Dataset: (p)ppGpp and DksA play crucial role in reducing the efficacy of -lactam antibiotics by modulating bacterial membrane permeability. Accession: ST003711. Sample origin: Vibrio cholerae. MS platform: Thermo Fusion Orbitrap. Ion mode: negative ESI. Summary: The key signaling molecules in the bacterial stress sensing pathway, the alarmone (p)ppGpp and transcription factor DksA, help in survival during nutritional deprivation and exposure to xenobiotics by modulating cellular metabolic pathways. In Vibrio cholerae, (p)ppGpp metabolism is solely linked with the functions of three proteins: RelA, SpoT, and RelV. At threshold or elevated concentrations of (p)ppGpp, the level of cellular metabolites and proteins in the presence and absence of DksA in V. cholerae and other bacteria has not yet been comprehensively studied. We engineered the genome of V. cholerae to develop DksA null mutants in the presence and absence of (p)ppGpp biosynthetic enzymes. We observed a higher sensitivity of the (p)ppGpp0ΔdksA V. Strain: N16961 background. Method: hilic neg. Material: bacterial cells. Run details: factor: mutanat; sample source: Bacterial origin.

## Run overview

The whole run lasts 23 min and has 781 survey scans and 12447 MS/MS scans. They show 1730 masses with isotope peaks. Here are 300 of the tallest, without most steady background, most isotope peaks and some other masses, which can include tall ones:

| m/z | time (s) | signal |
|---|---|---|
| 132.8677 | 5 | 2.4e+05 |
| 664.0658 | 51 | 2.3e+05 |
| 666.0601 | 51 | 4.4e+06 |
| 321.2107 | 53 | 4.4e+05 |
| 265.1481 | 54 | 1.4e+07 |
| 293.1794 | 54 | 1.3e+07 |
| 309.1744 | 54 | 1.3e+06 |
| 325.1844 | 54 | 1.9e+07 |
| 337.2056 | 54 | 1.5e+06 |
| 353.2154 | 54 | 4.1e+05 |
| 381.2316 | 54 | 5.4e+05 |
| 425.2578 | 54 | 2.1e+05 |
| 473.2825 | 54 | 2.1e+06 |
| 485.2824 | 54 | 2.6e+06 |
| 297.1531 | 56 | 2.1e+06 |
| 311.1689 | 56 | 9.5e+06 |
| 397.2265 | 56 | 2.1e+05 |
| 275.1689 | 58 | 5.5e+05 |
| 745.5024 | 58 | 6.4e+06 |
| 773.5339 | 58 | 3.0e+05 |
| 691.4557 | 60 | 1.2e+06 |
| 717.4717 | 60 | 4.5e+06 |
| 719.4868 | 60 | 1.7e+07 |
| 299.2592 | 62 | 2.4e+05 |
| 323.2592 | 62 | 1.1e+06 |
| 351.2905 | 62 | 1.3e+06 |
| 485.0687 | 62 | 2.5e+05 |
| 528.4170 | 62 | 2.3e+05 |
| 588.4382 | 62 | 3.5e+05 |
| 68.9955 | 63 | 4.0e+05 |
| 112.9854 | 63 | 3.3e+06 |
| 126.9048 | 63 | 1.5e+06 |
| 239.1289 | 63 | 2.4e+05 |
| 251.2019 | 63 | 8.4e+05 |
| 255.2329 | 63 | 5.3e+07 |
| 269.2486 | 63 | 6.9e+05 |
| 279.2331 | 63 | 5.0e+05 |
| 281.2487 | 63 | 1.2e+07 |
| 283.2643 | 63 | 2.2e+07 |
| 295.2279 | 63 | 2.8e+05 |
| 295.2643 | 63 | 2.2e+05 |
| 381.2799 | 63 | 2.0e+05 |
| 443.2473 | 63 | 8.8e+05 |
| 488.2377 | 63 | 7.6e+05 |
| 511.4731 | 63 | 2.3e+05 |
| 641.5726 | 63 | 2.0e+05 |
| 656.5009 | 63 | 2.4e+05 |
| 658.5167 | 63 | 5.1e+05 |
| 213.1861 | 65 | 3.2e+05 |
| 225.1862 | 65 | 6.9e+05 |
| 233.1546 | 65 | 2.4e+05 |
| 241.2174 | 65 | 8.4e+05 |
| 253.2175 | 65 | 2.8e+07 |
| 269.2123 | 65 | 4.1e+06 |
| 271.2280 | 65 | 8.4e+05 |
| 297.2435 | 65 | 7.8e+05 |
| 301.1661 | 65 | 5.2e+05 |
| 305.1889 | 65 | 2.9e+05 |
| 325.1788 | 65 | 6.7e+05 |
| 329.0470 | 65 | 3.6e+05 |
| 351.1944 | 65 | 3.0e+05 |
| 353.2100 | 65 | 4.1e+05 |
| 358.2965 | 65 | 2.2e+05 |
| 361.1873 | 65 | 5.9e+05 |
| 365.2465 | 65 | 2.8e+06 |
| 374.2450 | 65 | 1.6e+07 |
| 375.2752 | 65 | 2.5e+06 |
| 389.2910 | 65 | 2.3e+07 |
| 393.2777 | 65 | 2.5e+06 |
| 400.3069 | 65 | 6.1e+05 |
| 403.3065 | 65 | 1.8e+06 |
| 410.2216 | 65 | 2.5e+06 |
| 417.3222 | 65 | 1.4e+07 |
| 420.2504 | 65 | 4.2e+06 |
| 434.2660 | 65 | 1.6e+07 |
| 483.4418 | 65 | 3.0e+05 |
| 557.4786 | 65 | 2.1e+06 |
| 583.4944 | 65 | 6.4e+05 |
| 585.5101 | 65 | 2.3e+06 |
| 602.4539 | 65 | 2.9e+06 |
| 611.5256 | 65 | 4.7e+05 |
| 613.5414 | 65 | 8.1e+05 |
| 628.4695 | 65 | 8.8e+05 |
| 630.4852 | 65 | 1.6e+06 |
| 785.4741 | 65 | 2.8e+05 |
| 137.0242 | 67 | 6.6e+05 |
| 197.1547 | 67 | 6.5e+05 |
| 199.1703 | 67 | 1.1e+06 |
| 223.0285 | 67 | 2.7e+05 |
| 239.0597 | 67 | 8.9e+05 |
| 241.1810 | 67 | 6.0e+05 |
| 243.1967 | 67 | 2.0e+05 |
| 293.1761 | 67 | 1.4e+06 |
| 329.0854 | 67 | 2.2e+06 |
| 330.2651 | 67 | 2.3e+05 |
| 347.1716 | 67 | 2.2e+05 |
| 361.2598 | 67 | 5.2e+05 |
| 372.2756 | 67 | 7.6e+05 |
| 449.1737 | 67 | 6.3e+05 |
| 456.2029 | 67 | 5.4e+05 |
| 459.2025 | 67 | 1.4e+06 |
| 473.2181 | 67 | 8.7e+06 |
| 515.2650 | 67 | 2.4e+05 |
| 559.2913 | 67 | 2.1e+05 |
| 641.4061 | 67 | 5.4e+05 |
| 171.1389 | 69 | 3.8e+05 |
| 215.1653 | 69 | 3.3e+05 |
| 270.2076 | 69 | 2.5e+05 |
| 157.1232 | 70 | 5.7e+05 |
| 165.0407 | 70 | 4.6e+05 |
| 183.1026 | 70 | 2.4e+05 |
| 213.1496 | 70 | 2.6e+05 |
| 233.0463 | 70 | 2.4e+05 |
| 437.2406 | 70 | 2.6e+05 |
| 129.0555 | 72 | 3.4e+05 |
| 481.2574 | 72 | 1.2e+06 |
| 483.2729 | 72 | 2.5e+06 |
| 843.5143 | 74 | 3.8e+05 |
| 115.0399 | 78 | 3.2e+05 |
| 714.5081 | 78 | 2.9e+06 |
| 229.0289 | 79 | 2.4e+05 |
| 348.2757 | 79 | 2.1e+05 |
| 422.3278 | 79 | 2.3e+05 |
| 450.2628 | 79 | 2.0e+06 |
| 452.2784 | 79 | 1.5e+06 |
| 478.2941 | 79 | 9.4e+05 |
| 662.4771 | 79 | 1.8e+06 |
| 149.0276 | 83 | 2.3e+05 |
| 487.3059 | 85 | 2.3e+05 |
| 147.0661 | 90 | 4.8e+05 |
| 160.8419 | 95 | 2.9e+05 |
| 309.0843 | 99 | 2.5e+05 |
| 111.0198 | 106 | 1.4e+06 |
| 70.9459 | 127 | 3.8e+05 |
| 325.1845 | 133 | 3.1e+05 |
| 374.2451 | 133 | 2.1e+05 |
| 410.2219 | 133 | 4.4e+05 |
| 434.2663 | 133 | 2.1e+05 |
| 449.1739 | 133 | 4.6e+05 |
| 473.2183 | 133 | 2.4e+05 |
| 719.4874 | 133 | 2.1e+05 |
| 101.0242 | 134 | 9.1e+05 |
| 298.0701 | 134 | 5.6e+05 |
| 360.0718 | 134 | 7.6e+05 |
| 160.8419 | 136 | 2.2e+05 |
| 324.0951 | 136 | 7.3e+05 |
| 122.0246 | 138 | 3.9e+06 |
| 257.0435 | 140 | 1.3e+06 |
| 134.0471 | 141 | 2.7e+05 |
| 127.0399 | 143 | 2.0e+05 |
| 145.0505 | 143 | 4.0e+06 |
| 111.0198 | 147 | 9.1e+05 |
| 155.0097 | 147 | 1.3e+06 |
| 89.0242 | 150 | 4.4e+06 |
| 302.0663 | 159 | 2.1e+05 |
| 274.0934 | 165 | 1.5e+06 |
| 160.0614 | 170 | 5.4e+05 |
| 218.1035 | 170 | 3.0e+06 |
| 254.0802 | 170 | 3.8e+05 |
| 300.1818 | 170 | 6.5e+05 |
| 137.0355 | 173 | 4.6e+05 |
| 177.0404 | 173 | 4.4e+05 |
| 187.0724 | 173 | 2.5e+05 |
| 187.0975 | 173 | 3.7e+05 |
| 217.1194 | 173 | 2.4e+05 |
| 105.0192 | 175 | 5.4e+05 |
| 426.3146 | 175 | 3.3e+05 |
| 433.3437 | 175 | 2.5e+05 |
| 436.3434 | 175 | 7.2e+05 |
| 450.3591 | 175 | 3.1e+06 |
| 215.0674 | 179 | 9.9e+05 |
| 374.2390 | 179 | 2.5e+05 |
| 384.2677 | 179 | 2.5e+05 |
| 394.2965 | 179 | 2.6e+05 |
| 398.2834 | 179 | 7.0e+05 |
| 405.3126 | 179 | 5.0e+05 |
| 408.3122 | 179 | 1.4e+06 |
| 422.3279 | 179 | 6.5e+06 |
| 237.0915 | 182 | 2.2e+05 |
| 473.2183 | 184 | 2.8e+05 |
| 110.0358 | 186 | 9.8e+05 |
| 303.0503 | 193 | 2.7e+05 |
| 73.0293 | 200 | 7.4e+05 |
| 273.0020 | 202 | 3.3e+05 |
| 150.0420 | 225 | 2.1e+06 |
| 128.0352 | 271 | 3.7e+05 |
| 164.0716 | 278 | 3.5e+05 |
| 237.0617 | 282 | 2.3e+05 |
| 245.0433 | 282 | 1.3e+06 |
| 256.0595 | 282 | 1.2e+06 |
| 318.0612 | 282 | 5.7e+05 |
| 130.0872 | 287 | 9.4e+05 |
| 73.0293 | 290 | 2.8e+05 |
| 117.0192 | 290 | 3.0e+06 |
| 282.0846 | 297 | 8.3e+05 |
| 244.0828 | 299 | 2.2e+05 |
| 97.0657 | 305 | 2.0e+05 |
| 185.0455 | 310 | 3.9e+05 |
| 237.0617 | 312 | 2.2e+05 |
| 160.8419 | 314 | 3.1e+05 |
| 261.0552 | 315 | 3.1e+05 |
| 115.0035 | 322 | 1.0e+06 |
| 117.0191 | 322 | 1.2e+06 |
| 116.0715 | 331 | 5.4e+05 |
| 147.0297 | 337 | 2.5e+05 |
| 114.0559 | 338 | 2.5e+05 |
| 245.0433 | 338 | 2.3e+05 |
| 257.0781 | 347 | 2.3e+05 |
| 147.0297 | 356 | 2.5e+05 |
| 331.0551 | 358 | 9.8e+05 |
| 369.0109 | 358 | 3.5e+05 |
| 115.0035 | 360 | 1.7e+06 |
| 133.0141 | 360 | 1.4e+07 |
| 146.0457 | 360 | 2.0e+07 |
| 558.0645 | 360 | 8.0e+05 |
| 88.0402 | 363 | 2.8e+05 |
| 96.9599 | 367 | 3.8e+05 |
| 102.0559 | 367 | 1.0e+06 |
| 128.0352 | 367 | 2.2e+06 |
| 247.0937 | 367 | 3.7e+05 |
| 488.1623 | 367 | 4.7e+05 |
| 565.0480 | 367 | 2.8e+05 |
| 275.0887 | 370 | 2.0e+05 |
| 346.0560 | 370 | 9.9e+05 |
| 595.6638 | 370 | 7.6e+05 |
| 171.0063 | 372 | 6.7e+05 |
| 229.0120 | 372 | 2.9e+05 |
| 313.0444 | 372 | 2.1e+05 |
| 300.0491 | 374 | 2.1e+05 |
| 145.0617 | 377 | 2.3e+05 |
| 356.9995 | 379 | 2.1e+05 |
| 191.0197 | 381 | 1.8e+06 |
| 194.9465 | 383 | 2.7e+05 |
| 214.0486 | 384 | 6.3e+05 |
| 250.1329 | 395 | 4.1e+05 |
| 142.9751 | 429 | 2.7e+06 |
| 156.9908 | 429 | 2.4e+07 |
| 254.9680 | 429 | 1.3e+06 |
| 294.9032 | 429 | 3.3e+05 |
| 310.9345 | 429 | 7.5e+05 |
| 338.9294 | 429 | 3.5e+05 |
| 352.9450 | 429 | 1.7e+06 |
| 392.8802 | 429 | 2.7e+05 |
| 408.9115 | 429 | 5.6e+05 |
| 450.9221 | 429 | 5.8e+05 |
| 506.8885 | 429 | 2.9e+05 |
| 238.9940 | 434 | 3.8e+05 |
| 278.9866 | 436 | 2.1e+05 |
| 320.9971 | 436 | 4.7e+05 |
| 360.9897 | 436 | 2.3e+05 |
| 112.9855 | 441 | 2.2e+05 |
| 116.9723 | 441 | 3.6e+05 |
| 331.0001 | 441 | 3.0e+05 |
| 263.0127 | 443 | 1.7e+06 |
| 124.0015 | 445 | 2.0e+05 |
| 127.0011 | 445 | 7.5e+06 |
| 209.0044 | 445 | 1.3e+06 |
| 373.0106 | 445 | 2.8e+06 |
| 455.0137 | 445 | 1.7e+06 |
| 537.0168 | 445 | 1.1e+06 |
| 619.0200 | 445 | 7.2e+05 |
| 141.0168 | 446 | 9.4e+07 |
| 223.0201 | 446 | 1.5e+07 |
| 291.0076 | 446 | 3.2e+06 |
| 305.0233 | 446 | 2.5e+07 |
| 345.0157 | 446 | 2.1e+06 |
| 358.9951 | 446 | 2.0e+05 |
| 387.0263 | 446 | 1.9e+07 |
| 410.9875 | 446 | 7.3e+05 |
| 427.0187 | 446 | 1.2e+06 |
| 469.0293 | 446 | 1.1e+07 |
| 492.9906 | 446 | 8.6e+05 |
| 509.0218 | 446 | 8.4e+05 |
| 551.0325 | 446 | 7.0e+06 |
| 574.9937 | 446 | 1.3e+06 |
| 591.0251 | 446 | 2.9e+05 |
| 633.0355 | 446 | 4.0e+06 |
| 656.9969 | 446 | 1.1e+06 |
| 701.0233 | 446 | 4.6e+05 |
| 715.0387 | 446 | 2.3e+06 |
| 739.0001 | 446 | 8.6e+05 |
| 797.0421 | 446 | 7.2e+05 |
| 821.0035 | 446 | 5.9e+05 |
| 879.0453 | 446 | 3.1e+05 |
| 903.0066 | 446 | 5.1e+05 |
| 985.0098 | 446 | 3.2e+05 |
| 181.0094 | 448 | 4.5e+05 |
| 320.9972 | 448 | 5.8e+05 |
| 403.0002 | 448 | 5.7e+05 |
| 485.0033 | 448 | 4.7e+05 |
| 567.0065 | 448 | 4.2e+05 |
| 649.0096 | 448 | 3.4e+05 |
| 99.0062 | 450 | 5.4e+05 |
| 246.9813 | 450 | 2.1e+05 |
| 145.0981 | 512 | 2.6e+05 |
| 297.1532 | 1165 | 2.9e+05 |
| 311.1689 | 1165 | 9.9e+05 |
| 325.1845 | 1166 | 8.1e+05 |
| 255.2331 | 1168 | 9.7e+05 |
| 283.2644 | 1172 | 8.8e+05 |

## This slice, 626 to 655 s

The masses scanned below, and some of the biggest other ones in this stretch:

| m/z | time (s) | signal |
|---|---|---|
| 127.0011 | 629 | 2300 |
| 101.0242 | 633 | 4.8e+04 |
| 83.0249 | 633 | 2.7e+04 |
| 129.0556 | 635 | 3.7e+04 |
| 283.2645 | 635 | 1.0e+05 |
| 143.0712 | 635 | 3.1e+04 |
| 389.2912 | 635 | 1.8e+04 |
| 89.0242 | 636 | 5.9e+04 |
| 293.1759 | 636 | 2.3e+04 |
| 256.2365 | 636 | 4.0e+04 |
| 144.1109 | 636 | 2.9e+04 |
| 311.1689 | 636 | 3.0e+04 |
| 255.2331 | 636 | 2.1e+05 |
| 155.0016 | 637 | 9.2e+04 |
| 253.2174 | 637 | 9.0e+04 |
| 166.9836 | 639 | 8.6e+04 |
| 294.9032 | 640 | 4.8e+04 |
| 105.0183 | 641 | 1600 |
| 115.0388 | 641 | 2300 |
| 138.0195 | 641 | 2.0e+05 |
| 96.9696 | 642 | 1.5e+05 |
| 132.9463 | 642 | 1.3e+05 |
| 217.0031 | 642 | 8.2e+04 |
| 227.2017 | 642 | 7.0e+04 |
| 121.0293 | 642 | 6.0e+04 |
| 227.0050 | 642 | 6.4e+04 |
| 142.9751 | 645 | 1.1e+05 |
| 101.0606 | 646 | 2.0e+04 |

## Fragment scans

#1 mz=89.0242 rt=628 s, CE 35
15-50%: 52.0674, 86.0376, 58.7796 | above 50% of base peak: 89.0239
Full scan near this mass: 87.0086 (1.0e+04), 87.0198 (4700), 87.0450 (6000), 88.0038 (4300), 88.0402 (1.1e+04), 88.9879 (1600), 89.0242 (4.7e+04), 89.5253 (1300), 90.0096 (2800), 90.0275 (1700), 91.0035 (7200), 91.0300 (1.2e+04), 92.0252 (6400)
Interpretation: Tentative composition C3H5O3-. This scan alone may not settle the call.

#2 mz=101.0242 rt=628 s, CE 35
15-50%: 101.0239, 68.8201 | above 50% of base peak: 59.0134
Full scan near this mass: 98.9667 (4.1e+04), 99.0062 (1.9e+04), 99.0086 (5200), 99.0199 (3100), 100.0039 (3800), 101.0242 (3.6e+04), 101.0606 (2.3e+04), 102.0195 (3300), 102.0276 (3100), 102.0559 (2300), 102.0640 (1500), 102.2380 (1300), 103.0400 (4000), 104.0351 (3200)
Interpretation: Composition C4H5O3-; not identified further. This scan alone may not settle the call. (p = 0.98).
Peaks: 59.0134: C2H3O2- (loss of C2H2O); 101.0239: precursor

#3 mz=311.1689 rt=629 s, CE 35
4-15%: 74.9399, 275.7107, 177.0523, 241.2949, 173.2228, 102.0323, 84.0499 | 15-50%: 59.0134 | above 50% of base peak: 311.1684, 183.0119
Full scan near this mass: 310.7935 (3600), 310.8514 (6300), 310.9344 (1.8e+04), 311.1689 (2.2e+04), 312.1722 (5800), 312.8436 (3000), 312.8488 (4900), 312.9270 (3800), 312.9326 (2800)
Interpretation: Ion C17H27O3S-, likely [M-H]- of C17H28O3S; structure open. This scan alone may not settle the call. (p = 0.70) The spectrum may be mixed.
Peaks: 59.0134: C2H3O2-; 183.0119: C8H7O3S-; 311.1684: precursor

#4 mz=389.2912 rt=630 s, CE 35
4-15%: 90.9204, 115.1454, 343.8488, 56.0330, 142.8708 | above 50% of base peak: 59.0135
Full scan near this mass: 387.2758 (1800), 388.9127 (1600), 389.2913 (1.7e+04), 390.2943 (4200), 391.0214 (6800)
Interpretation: Tentative composition C21H41O6-. (p = 0.53).
Peaks: 59.0135: C2H3O2-

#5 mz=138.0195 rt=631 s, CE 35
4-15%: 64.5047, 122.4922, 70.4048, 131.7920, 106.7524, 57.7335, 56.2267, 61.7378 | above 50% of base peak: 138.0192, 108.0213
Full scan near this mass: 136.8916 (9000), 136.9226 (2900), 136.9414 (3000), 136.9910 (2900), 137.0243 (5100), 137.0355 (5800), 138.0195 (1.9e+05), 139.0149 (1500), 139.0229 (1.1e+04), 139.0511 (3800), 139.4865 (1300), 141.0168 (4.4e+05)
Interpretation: Composition C6H4NO3-; not identified further. This scan alone may not settle the call.

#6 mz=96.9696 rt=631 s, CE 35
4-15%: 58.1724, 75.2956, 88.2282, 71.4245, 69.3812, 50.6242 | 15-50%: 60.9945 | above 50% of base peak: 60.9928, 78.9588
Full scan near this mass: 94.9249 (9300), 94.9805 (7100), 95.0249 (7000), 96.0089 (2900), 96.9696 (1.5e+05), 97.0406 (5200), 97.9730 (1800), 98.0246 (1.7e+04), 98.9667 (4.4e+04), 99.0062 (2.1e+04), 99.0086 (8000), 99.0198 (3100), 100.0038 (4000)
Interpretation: Ion CH2ClO3-, likely [M-H]- of CH3ClO3; structure open. This scan alone may not settle the call. (p = 0.81).
Peaks: 60.9928: CHO3- (loss of HCl); 78.9588: CClO2- (loss of H2O)
Structure candidates, most likely first: 0.25 chloromethanetriol, OC(O)(O)Cl as [M-H]-; 0.04 Carbonic acid, O=C(O)O as [M+Cl]-; 0.71 none of these

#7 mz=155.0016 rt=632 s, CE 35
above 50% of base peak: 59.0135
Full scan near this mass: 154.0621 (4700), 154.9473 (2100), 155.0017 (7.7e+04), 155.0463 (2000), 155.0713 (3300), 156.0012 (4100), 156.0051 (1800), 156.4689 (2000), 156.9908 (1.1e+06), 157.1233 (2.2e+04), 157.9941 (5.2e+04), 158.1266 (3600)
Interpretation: Tentative composition C3H7O5S-. The call may need more than this one scan. (p = 0.79).
Peaks: 59.0135: C2H3O2- (loss of CH4O3S)
Structure candidates for C3H8O5S [M-H]-, most likely first: 0.45 LLQ, O=S(=O)(O)CC(O)CO; 0.03 2,2-dihydroxypropane-1-sulfonic acid, CC(O)(O)CS(=O)(=O)O; 0.52 none of these

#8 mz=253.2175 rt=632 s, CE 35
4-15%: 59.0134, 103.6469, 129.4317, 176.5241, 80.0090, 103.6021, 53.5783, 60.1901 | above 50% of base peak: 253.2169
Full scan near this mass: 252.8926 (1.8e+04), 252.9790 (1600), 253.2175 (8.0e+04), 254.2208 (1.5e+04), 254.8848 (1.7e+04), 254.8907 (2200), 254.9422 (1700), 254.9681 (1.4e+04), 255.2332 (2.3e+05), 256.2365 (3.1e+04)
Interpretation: Tentative composition C16H29O2-. This scan alone may not settle the call.

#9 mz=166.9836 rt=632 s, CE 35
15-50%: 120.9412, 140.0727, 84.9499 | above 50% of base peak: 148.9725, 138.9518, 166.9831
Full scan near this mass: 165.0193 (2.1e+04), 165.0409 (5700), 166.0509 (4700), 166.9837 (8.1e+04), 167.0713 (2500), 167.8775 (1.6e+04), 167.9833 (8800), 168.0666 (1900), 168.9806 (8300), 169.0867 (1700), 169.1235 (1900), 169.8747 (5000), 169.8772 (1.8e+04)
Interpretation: Likely inorganic or metal-containing ion. (p = 0.65)

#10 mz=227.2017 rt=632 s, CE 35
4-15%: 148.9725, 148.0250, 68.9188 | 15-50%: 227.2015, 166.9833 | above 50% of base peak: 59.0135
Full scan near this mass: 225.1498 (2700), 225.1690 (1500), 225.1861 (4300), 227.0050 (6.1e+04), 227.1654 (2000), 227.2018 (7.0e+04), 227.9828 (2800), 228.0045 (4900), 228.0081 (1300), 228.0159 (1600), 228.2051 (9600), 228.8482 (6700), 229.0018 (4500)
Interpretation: Ion C14H27O2-, likely [M-H]- of C14H28O2; structure open. (p = 0.94).
Peaks: 59.0135: C2H3O2-; 227.2015: precursor
Structure candidates for C14H28O2 [M-H]-, most likely first: 0.11 Dodecyl acetate, CCCCCCCCCCCCOC(C)=O; 0.10 Myristic acid, CCCCCCCCCCCCCC(=O)O; 0.79 none of these

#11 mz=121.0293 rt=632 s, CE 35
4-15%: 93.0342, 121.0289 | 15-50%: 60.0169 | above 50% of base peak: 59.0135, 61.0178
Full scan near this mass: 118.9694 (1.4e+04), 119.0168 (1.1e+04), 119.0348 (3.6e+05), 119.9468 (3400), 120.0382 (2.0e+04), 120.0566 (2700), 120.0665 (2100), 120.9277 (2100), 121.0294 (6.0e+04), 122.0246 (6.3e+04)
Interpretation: Ion C7H5O2-, likely [M-H]- of C7H6O2; structure open.

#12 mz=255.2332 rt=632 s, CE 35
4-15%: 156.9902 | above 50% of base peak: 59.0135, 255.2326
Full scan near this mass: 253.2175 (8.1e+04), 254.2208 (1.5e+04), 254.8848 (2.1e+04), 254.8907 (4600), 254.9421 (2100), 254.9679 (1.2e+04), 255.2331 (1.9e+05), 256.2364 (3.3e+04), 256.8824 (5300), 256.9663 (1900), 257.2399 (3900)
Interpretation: Ion C16H31O2-, likely [M-H]- of C16H32O2; structure open. (p = 0.73).
Peaks: 59.0135: C2H3O2-; 255.2326: precursor
Structure candidates for C16H32O2 [M-H]-, most likely first: 0.25 Tetradecyl acetate, CCCCCCCCCCCCCCOC(C)=O; 0.75 none of these

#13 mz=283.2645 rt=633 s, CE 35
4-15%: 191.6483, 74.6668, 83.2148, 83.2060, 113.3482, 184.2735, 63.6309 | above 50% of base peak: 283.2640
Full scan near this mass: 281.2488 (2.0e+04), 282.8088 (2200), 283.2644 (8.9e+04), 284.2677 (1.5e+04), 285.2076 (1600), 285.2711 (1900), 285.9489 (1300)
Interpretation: Tentative composition C18H35O2-. This scan alone may not settle the call.

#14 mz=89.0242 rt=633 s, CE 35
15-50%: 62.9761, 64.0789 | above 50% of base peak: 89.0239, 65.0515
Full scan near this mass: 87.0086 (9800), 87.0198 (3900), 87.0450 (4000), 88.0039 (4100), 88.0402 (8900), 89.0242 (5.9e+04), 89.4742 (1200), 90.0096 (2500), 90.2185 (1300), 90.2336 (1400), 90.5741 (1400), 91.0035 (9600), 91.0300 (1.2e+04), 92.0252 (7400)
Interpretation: Tentative composition C3H5O3-. This scan alone may not settle the call. Some main peaks are unassigned, so the spectrum may be mixed.

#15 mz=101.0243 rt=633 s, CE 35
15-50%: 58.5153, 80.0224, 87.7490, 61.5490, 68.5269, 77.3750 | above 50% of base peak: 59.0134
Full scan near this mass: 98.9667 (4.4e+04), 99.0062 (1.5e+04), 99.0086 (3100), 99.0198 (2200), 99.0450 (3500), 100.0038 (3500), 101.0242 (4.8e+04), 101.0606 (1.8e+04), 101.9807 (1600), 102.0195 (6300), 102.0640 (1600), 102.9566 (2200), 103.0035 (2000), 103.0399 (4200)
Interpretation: Composition C4H5O3-; not identified further. This scan alone may not settle the call. Some main peaks are unassigned, so the spectrum may be mixed.

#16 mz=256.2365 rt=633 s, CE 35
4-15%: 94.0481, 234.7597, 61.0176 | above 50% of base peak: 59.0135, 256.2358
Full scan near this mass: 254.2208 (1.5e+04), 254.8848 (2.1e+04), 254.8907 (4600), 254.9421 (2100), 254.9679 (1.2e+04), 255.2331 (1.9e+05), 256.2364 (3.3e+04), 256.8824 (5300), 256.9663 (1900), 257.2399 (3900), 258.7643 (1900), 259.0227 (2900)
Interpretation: Composition C16H31O2-; not identified further. What was isolated is the M+1 isotope of that ion. (p = 0.98)

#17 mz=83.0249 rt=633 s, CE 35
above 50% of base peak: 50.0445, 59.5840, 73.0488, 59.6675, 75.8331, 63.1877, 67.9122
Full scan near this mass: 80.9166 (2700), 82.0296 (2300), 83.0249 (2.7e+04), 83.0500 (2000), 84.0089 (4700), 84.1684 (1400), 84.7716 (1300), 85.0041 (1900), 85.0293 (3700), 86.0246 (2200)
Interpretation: Tentative composition C3H3N2O-. This scan alone may not settle the call. Some main peaks are unassigned, so the spectrum may be mixed.

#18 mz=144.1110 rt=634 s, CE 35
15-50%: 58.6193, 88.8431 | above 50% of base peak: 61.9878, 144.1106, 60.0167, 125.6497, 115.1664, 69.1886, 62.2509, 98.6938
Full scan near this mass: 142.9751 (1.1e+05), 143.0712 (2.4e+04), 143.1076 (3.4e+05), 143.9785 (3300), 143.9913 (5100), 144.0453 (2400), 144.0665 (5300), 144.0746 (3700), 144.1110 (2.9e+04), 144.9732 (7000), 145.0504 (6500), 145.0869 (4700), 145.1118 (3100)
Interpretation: Tentative composition C8H15O2-. What was isolated is the M+1 isotope of that ion.

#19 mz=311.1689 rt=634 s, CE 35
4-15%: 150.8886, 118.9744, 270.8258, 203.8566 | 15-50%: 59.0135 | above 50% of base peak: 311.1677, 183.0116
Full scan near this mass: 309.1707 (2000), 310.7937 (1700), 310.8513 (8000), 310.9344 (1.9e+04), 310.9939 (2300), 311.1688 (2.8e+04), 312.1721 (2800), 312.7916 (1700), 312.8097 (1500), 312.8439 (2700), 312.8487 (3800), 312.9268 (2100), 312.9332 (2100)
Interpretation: Ion C17H27O3S-, likely [M-H]- of C17H28O3S; structure open. (p = 0.89) Class: Benzene and substituted derivatives. This scan alone may not settle the call. The spectrum may be mixed.
Peaks: 59.0135: C2H3O2-; 183.0116: C8H7O3S-; 311.1677: precursor
Structure candidates for C17H28O3S [M-H]-, most likely first: 0.05 4-undecan-3-ylbenzenesulfonic acid, CCCCCCCCC(CC)c1ccc(S(=O)(=O)O)cc1; 0.05 C11-LAS, CCCCCCC(CCCC)c1ccc(S(=O)(=O)O)cc1; 0.03 4-undecan-4-ylbenzenesulfonic acid, CCCCCCCC(CCC)c1ccc(S(=O)(=O)O)cc1 (in silico); 0.03 4-undecylbenzenesulfonic acid, CCCCCCCCCCCc1ccc(S(=O)(=O)O)cc1; 0.84 none of these

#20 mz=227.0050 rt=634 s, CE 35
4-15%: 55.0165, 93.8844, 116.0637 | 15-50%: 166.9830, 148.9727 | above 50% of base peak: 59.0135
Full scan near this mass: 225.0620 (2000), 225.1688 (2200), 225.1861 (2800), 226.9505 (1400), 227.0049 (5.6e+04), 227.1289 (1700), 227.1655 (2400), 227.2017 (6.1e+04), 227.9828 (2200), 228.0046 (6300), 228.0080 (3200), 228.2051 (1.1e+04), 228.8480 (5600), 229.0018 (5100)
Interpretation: Tentative formulas, best first: C6H11O5S2- 0.10. The spectrum may be mixed.

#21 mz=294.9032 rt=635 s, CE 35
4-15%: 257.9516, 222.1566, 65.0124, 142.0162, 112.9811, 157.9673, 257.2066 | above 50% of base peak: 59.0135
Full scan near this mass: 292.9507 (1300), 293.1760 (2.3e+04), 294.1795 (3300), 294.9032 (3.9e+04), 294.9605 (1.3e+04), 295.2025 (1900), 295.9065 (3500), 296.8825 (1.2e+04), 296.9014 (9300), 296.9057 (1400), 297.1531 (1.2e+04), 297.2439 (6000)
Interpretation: Likely salt cluster ion: C4H6O8ClK2-. This scan alone may not settle the call. (p = 0.95)

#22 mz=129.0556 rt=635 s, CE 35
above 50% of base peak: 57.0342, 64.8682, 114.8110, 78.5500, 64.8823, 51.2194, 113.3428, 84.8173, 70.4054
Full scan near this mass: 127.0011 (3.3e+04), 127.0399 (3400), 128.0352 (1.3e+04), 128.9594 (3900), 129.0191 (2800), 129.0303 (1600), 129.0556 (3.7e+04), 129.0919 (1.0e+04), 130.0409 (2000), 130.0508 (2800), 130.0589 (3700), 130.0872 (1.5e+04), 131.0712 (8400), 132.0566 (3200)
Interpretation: Tentative composition C6H9O3-. This scan alone may not settle the call. Some main peaks are unassigned, so the spectrum may be mixed.

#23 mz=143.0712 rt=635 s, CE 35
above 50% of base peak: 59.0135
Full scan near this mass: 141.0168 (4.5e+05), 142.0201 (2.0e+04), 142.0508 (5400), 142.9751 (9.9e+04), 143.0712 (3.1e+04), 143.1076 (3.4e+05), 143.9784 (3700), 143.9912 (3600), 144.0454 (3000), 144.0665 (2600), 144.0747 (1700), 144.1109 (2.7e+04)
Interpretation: Ion C7H11O3-, likely [M-H]- of C7H12O3; structure open. (p = 0.74) The spectrum may be mixed.
Peaks: 59.0135: C2H3O2- (loss of C5H8O)

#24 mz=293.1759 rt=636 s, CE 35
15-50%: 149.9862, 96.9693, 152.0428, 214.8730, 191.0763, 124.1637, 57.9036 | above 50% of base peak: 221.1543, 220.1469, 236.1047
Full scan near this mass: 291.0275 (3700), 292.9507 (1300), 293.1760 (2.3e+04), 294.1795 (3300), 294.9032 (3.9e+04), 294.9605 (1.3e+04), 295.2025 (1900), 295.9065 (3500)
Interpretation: Composition C17H25O4-; not identified further. This scan alone may not settle the call. (p = 0.98).
Peaks: 220.1469: C14H20O2-•; 221.1543: C14H21O2- (loss of C3H4O2); 236.1047: C13H16O4-•

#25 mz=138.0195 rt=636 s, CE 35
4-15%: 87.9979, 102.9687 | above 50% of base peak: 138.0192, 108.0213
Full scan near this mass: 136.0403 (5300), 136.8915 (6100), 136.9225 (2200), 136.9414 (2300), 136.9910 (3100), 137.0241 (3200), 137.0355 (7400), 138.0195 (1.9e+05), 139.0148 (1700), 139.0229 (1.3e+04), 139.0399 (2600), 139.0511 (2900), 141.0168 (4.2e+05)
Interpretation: Ion C6H4NO3-, likely [M-H]- of C6H5NO3; structure open.

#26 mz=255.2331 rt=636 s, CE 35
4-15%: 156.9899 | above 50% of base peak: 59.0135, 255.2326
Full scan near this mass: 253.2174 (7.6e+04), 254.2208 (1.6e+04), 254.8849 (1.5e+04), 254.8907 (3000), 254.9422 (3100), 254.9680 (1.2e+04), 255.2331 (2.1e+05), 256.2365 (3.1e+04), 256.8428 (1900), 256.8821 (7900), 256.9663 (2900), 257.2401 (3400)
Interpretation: Ion C16H31O2-, likely [M-H]- of C16H32O2; structure open. (p = 0.79).
Peaks: 59.0135: C2H3O2-; 255.2326: precursor
Structure candidates for C16H32O2 [M-H]-, most likely first: 0.35 Palmitic acid, CCCCCCCCCCCCCCCC(=O)O; 0.11 Tetradecyl acetate, CCCCCCCCCCCCCCOC(C)=O; 0.54 none of these

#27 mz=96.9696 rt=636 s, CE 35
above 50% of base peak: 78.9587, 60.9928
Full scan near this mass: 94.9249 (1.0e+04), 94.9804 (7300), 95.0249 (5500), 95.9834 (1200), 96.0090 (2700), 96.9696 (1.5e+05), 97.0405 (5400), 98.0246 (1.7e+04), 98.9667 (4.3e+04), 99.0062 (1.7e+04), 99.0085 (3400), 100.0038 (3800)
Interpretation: Ion CH2ClO3-, likely [M-H]- of CH3ClO3; structure open. This scan alone may not settle the call. (p = 0.81).
Peaks: 60.9928: CHO3- (loss of HCl); 78.9587: CClO2- (loss of H2O)
Structure candidates, most likely first: 0.25 chloromethanetriol, OC(O)(O)Cl as [M-H]-; 0.04 Carbonic acid, O=C(O)O as [M+Cl]-; 0.71 none of these

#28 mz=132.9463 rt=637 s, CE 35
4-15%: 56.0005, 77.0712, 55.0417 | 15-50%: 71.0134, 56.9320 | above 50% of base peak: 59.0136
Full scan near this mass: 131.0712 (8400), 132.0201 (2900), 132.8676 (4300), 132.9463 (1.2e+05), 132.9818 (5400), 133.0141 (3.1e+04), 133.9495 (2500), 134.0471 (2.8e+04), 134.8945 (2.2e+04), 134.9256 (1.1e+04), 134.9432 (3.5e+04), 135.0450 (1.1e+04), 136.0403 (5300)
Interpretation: No annotation.

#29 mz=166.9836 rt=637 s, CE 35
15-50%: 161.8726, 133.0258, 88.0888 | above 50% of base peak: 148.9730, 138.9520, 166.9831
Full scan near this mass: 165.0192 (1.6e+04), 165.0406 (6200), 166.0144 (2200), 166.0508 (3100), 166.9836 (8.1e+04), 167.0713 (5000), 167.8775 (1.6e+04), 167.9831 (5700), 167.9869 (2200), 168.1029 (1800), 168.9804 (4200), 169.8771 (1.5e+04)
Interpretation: Likely inorganic or metal-containing ion. (p = 0.65)

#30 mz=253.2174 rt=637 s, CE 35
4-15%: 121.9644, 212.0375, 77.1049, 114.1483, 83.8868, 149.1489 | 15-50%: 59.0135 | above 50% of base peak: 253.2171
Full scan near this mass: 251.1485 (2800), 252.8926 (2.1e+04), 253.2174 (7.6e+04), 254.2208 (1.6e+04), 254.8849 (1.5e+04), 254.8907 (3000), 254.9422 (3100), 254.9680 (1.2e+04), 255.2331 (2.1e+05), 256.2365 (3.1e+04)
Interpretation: Tentative composition C16H29O2-.

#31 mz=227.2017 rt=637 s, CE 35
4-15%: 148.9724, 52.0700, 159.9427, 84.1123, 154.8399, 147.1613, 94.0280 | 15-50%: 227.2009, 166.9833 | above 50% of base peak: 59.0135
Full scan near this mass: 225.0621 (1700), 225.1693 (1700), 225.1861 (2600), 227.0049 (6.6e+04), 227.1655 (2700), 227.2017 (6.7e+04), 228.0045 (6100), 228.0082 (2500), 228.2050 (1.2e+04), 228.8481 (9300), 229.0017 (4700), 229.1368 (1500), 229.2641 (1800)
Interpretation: Composition C14H27O2-; not identified further. This scan alone may not settle the call. (p = 0.98) The spectrum may be mixed.
Peaks: 59.0135: C2H3O2-; 227.2009: precursor
Structure candidates for C14H28O2 [M-H]-, most likely first: 0.22 Dodecyl acetate, CCCCCCCCCCCCOC(C)=O; 0.78 none of these

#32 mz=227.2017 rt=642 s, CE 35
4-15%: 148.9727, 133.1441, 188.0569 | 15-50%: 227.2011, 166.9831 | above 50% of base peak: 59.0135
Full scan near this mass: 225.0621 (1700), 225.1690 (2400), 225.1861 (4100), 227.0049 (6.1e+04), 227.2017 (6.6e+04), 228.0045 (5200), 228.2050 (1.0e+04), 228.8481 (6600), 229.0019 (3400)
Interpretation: Ion C14H27O2-, likely [M-H]- of C14H28O2; structure open. (p = 0.94).
Peaks: 59.0135: C2H3O2-; 227.2011: precursor
Structure candidates for C14H28O2 [M-H]-, most likely first: 0.11 Dodecyl acetate, CCCCCCCCCCCCOC(C)=O; 0.10 Myristic acid, CCCCCCCCCCCCCC(=O)O; 0.79 none of these

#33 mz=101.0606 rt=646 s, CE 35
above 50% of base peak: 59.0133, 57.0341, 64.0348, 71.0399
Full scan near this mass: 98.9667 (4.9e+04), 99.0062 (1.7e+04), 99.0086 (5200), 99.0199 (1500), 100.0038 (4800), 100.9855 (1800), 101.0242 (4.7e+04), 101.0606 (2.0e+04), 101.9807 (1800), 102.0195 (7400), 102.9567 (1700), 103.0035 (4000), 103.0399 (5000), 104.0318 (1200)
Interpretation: Composition C5H9O2-; not identified further. (p = 0.91).
Peaks: 57.0341: C3H5O- (loss of C2H4O); 59.0133: C2H3O2- (loss of C3H6)

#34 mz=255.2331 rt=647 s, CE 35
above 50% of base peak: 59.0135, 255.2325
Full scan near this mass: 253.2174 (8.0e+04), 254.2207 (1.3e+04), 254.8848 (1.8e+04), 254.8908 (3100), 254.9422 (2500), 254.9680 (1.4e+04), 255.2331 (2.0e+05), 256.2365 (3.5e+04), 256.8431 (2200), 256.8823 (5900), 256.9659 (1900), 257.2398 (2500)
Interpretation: Ion C16H31O2-, likely [M-H]- of C16H32O2; structure open. (p = 0.94).
Peaks: 59.0135: C2H3O2-; 255.2325: precursor

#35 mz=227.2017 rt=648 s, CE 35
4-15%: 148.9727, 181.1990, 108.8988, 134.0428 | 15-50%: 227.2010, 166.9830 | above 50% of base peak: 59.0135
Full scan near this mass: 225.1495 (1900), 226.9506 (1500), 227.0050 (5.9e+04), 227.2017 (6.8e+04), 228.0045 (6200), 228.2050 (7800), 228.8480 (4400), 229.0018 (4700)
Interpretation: Ion C14H27O2-, likely [M-H]- of C14H28O2; structure open. (p = 0.94).
Peaks: 59.0135: C2H3O2-; 227.2010: precursor
Structure candidates for C14H28O2 [M-H]-, most likely first: 0.11 Dodecyl acetate, CCCCCCCCCCCCOC(C)=O; 0.10 Myristic acid, CCCCCCCCCCCCCC(=O)O; 0.79 none of these

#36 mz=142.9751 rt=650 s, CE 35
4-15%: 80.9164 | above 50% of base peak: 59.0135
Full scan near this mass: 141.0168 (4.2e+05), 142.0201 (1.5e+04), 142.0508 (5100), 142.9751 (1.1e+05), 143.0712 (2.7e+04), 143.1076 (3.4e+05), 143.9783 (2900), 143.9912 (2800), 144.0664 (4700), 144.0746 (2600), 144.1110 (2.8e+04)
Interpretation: Tentative composition C2H4ClO5-. Another ion of the same compound would help confirm this. (p = 0.65) The spectrum may be mixed.

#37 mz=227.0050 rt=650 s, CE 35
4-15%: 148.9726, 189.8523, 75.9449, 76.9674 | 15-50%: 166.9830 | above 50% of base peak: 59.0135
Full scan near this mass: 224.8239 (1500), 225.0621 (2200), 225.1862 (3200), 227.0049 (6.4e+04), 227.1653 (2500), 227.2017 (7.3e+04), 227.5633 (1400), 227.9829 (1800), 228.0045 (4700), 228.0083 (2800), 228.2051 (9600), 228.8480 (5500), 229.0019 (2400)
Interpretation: Tentative formulas, best first: C8H8N2O2PS- 0.25. The spectrum may be mixed.

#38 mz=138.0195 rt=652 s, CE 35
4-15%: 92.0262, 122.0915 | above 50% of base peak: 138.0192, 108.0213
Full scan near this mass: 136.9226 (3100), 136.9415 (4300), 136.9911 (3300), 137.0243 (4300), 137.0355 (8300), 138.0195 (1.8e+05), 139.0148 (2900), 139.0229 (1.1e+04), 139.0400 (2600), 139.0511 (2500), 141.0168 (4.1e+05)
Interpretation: Ion C6H4NO3-, likely [M-H]- of C6H5NO3; structure open.

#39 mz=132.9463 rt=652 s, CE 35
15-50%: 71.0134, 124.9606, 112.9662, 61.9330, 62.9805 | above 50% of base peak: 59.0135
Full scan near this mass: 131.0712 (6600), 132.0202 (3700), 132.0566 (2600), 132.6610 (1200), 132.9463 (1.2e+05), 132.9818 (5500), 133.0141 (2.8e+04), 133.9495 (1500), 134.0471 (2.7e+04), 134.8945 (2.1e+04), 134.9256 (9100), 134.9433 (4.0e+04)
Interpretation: No confident match or formula.

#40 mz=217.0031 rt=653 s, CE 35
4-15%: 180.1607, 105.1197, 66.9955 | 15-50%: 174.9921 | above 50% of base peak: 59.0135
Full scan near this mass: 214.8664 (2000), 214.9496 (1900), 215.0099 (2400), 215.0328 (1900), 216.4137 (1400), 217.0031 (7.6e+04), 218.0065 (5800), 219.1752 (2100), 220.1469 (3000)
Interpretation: Neutral losses: C2H2O to 174.9921. Tentative formulas, best first: C4H11O6P2- 0.17.

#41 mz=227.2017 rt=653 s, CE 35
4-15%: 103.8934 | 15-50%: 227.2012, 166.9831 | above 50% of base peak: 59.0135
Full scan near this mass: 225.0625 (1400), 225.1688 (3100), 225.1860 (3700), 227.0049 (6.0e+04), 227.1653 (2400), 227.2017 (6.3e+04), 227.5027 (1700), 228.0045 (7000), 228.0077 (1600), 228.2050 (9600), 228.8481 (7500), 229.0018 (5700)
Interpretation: Ion C14H27O2-, likely [M-H]- of C14H28O2; structure open. (p = 0.85) The spectrum may be mixed.
Peaks: 59.0135: C2H3O2-; 227.2012: precursor
Structure candidates for C14H28O2 [M-H]-, most likely first: 0.25 Dodecyl acetate, CCCCCCCCCCCCOC(C)=O; 0.75 none of these

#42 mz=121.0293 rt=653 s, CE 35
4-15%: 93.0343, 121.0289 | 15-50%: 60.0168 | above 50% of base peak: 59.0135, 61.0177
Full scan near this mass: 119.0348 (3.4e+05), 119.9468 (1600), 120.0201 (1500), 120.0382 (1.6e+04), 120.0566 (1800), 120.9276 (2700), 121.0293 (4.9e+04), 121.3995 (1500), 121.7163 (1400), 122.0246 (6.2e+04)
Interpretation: Ion C7H5O2-, likely [M-H]- of C7H6O2; structure open.

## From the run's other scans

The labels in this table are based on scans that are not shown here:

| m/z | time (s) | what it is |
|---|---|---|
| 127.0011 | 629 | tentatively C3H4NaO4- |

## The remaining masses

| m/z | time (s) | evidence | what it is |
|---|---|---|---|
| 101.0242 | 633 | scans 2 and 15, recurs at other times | probably C4H5O3- (perhaps background, or a peak's tail) |
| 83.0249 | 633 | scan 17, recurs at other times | tentatively C3H3N2O- (the spectrum may be mixed) (perhaps background, or a peak's tail) |
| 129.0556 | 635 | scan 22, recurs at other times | tentatively C6H9O3- (the spectrum may be mixed) (perhaps background, or a peak's tail) |
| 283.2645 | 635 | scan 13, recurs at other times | tentatively C18H35O2- (perhaps background, or a peak's tail) |
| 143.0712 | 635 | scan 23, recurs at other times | probably C7H12O3 [M-H]- (the spectrum may be mixed) (perhaps background, or a peak's tail) |
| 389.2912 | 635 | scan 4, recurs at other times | tentatively C21H41O6- (perhaps background, or a peak's tail) |
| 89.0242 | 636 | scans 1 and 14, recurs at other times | tentatively C3H5O3- (perhaps background, or a peak's tail) |
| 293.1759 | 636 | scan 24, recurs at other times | probably C17H25O4- (perhaps background, or a peak's tail) |
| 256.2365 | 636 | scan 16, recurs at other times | perhaps an isotope peak of C16H31O2- (perhaps background, or a peak's tail) |
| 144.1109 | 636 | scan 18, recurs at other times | perhaps an isotope peak of C8H15O2- (perhaps background, or a peak's tail) |
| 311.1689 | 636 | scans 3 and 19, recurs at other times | probably C17H28O3S [M-H]- (the spectrum may be mixed) (perhaps background, or a peak's tail) |
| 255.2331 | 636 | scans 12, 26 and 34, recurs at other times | probably C16H32O2 [M-H]- (perhaps background, or a peak's tail) |
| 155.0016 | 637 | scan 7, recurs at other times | tentatively C3H7O5S- (perhaps background, or a peak's tail) |
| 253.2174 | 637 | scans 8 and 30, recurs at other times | tentatively C16H29O2- (perhaps background, or a peak's tail) |
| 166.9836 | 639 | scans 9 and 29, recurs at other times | probably an inorganic or metal-containing ion (perhaps background, or a peak's tail) |
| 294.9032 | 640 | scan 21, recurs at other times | probably a salt cluster ion (perhaps background, or a peak's tail) |
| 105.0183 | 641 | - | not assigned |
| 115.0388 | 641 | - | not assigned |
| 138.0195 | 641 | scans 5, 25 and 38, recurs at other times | probably C6H5NO3 [M-H]- (perhaps background, or a peak's tail) |
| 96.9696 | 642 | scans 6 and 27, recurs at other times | probably CH3ClO3 [M-H]- (perhaps background, or a peak's tail) |
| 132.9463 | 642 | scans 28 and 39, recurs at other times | not assigned (perhaps background, or a peak's tail) |
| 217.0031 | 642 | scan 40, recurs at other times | not assigned (perhaps background, or a peak's tail) |
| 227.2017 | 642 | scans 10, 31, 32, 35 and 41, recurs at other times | probably C14H28O2 [M-H]- (perhaps background, or a peak's tail) |
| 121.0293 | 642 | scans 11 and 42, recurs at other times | probably C7H6O2 [M-H]- (perhaps background, or a peak's tail) |
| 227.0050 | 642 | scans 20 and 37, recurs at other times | not assigned (perhaps background, or a peak's tail) |
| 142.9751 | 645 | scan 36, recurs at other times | tentatively C2H4ClO5- (the spectrum may be mixed) (perhaps background, or a peak's tail) |
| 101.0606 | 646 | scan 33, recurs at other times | C5H9O2- (perhaps background, or a peak's tail) |